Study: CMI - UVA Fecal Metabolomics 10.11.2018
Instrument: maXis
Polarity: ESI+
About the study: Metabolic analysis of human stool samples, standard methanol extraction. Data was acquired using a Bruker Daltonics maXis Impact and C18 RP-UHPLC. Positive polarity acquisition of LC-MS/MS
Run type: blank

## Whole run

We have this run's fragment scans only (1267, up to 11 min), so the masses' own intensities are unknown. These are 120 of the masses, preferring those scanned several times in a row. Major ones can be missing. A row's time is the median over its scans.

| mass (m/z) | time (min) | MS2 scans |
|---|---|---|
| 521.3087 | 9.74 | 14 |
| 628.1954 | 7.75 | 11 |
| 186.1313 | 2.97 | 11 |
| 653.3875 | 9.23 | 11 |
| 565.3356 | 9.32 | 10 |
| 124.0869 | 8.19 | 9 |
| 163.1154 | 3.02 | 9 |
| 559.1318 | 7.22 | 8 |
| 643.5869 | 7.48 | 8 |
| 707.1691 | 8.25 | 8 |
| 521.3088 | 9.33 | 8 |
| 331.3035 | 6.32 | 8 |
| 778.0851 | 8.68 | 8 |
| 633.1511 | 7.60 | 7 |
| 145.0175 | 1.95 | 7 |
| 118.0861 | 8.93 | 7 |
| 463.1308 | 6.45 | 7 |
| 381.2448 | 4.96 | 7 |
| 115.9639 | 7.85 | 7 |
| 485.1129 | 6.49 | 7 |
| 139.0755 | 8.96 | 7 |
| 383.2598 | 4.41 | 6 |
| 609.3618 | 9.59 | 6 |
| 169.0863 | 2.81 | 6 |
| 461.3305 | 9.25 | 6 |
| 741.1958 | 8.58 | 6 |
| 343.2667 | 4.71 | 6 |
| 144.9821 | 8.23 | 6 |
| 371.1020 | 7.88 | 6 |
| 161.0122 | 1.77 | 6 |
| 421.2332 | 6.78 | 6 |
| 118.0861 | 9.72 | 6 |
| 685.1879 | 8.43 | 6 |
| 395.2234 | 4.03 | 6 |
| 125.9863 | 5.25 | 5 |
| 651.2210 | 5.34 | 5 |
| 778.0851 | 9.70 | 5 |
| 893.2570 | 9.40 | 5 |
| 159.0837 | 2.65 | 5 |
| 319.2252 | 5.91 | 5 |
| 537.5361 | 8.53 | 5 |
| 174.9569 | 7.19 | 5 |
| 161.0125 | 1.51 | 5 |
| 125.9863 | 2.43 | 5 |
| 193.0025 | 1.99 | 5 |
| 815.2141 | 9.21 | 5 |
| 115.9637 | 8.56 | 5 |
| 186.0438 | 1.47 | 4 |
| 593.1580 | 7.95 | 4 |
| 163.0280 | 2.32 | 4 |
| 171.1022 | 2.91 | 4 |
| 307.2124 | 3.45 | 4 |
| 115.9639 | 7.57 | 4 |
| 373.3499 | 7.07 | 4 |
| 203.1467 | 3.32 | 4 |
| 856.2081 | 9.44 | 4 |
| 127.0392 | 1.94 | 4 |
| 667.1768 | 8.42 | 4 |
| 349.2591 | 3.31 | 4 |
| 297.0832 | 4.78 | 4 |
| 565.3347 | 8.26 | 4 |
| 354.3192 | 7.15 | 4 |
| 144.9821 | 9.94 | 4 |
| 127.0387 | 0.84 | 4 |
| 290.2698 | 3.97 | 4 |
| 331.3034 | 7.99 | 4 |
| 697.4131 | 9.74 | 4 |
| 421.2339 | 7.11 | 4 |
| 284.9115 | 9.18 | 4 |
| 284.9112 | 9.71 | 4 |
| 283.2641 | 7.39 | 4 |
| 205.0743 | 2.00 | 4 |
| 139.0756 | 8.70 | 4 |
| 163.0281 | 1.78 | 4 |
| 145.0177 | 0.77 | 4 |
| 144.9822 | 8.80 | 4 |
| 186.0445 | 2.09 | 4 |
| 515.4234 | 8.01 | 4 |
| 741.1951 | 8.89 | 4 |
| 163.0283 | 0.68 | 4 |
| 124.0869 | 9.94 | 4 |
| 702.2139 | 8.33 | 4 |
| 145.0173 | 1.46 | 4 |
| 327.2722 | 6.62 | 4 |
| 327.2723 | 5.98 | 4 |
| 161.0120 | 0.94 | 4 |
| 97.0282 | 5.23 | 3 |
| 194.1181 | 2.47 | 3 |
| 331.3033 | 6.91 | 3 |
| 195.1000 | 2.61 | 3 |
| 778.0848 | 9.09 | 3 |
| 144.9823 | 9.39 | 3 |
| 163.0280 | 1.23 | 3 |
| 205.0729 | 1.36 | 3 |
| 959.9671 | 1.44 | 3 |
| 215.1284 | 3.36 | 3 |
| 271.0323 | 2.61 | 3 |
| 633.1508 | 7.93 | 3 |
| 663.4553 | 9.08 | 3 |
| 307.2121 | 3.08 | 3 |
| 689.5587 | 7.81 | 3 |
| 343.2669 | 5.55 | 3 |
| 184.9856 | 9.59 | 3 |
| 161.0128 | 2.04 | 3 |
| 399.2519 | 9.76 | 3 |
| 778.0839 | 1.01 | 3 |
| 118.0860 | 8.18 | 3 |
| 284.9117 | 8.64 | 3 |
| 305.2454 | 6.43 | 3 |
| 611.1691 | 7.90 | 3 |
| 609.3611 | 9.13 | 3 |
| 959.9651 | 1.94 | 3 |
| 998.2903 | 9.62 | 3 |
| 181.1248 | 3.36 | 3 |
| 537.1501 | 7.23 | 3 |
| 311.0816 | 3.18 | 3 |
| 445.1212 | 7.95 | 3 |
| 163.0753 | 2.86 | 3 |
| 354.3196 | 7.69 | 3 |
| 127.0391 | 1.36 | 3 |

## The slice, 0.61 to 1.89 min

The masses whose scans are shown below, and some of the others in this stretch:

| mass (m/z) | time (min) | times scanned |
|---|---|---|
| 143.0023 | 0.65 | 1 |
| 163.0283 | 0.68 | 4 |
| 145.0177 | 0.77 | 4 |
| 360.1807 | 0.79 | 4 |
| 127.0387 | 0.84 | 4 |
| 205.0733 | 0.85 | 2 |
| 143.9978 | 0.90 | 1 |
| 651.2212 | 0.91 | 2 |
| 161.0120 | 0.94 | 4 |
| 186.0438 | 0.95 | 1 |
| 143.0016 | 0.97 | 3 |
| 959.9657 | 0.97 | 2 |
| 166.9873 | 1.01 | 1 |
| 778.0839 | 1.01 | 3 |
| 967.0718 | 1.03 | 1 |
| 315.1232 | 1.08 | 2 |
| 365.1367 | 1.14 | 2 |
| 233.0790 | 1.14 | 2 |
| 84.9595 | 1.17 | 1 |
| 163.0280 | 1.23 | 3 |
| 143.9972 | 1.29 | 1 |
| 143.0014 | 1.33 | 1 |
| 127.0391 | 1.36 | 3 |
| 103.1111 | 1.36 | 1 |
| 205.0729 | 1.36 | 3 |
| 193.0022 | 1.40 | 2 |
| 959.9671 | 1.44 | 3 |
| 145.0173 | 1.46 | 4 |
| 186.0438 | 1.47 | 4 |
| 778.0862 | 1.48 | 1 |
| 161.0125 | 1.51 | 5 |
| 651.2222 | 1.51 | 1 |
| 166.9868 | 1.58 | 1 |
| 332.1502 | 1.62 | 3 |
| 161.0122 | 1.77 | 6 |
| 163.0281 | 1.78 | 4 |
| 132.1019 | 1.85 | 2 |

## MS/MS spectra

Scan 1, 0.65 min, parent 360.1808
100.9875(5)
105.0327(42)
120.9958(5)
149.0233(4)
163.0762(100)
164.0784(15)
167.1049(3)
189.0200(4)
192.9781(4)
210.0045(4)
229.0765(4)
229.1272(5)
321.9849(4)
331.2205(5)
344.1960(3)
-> Ion formula C20H26NO5+; adduct and structure open. This scan alone may not settle the call. Estimated probability 0.93.
Assigned peaks: 163.0762 = C10H11O2+ | 105.0327 = C7H5O+ | 100.9875 = C3HO4+

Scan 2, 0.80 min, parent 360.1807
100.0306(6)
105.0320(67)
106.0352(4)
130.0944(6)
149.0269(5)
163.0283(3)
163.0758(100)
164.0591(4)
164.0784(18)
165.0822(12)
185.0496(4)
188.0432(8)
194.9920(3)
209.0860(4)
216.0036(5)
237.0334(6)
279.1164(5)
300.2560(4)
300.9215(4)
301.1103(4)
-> Ion formula C20H26NO5+; adduct and structure open. This scan alone may not settle the call. Estimated probability 0.95.
Assigned peaks: 163.0758 = C10H11O2+

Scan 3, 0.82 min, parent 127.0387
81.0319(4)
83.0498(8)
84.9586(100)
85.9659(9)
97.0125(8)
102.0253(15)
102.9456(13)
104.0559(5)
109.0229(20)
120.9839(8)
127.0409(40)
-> Best ion formula, uncertain: C6H7O3+. This scan alone may not settle the call. Some main peaks are unassigned, so the spectrum may be mixed.

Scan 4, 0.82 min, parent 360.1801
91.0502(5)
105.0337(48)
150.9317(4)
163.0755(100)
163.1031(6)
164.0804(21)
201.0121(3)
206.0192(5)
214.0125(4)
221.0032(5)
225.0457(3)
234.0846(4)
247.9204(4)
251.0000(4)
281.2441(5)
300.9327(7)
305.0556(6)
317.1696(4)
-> Ion formula C20H26NO5+; adduct and structure open. This scan alone may not settle the call. Estimated probability 0.96.
Assigned peaks: 163.0755 = C10H11O2+ | 105.0337 = C7H5O+

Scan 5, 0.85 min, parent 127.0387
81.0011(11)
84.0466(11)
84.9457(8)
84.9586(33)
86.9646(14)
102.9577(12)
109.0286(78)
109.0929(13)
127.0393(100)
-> Best ion formula, uncertain: C6H7O3+.

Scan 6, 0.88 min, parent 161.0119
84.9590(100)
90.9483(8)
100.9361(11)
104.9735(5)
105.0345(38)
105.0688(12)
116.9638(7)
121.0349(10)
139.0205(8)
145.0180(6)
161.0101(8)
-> Likely inorganic or metal-containing ion. This scan alone may not settle the call. Estimated probability 0.77.

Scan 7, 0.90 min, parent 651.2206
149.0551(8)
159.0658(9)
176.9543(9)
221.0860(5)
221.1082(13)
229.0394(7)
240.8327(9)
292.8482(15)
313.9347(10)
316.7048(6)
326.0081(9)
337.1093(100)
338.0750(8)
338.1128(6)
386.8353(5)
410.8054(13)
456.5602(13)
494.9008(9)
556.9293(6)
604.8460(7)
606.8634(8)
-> Best ion formula, uncertain: C36H36NaO10+. This scan alone may not settle the call. Estimated probability 0.81.
Assigned peaks: 159.0658 = C7H11O4+

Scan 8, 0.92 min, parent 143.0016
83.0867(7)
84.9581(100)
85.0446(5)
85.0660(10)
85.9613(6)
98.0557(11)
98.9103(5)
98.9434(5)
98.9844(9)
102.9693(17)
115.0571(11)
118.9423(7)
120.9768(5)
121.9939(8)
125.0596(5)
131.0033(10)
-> Formula: undetermined. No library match.

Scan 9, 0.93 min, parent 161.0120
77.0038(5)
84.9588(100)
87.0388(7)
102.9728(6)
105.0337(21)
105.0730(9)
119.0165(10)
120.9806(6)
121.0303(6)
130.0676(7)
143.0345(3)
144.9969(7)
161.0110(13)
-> Likely inorganic or metal-containing ion. Estimated probability 0.80.

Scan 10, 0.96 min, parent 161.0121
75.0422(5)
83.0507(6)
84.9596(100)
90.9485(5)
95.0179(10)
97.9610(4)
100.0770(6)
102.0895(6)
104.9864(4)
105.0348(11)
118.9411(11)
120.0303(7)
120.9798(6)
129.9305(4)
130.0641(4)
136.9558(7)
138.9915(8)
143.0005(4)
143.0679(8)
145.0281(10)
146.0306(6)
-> Likely inorganic or metal-containing ion. This scan alone may not settle the call. Estimated probability 0.78.

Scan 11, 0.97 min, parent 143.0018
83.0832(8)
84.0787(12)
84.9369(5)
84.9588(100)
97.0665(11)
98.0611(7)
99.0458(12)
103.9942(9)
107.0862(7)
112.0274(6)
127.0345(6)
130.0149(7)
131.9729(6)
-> Formula: undetermined. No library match.

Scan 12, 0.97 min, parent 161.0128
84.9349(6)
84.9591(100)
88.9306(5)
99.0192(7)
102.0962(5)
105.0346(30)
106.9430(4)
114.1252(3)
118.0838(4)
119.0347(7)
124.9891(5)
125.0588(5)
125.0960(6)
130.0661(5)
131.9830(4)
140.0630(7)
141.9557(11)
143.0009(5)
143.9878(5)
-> Likely inorganic or metal-containing ion. Estimated probability 0.80.

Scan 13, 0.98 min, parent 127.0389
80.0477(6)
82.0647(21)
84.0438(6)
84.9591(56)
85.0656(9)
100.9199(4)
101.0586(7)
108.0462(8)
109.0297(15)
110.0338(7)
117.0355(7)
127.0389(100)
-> Ion formula C6H7O3+; adduct and structure open.

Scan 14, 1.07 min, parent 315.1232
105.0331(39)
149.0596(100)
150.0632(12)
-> C18H19O5+; most likely C18H18O5 as [M+H]+. No structure assigned. This scan alone may not settle the call. Estimated probability 0.78.
Structure candidates for C18H18O5 [M+H]+, most likely first: Diethylene glycol dibenzoate, O=C(OCCOCCOC(=O)c1ccccc1)c1ccccc1: 0.33 | none of these: 0.67
Assigned peaks: 149.0596 = C9H9O2+ | 105.0331 = C7H5O+

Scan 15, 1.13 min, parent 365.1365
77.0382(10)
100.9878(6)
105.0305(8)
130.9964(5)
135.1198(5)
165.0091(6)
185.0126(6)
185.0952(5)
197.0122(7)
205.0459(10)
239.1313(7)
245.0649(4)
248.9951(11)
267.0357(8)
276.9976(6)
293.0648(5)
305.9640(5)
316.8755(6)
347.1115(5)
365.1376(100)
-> Ion formula C20H22NaO5+; adduct and structure open. This ion alone may not settle the call.

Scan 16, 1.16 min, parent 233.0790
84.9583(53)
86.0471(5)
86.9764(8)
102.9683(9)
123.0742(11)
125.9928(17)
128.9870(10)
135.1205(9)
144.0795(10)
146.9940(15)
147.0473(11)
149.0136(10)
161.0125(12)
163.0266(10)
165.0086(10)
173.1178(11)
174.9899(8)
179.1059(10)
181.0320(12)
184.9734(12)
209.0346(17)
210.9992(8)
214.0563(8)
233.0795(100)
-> Ion formula C11H14NaO4+; adduct and structure open. This ion alone may not settle the call. Some main peaks are unassigned, so the spectrum may be mixed.

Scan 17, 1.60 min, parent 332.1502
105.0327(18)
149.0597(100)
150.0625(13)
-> C18H18O5, seen as [M+NH4]+; assigned to Diethylene glycol dibenzoate, O=C(OCCOCCOC(=O)c1ccccc1)c1ccccc1. Estimated probability 0.97.
Structure candidates for C18H18O5 [M+NH4]+, most likely first: Diethylene glycol dibenzoate, O=C(OCCOCCOC(=O)c1ccccc1)c1ccccc1: 0.97 | none of these: 0.03
Assigned peaks: 149.0597 = C9H9O2+ (piece *CCOC(=O)c1ccccc1) | 105.0327 = C7H5O+ benzoyl

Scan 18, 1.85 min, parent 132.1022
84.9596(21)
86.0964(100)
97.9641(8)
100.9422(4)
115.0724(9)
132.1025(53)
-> C6H14NO2+; most likely C6H13NO2 as [M+H]+. No structure assigned. Estimated probability 0.97. Class: Carboxylic acids and derivatives.
Structure candidates for C6H13NO2 [M+H]+, most likely first: Leucine, CC(C)CC(N)C(=O)O: 0.26 | Isoleucine, CCC(C)C(N)C(=O)O: 0.05 | (2-amino-3-methylbutan-2-yl) formate, CC(C)C(C)(N)OC=O: 0.03 | none of these: 0.66
Assigned peaks: 132.1025 = precursor | 86.0964 = C5H12N+ (loss of CH2O2)

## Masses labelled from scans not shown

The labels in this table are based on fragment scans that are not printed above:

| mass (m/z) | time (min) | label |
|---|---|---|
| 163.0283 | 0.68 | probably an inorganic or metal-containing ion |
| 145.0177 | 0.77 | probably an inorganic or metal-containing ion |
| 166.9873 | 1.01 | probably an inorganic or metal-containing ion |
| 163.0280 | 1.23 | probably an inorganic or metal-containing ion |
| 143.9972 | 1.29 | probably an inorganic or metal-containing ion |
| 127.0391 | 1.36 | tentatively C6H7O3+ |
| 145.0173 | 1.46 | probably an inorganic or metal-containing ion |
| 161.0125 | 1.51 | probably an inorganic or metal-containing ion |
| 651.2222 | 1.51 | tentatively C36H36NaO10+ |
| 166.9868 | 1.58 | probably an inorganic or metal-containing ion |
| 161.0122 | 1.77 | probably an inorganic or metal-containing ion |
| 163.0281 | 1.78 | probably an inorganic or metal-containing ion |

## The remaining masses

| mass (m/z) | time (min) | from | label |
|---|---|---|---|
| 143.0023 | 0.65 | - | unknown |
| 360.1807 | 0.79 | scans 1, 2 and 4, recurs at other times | probably C20H26NO5+ (perhaps background, or a peak's tail) |
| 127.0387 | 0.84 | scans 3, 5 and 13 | tentatively C6H7O3+ (the spectrum may be mixed) |
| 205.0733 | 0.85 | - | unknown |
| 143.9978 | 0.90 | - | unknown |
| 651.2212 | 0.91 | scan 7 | tentatively C36H36NaO10+ |
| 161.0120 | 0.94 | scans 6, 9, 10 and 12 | probably an inorganic or metal-containing ion |
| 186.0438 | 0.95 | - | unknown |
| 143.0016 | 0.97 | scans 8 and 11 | unknown |
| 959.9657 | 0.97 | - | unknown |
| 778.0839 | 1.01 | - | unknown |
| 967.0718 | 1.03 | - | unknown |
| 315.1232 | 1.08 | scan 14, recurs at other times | probably C18H18O5 [M+H]+ (perhaps background, or a peak's tail) |
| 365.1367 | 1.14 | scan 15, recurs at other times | probably C20H22NaO5+ (perhaps background, or a peak's tail) |
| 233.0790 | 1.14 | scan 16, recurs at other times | probably C11H14NaO4+ (the spectrum may be mixed) (perhaps background, or a peak's tail) |
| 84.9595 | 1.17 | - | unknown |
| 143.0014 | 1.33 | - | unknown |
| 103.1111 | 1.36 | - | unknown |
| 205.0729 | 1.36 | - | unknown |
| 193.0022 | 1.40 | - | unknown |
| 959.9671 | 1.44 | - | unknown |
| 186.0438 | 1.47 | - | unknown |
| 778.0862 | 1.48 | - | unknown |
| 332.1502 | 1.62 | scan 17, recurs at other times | Diethylene glycol dibenzoate, C18H18O5 [M+NH4]+, usually a lab contaminant (perhaps background, or a peak's tail) |
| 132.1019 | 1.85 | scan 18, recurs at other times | probably C6H13NO2 [M+H]+ (perhaps background, or a peak's tail) |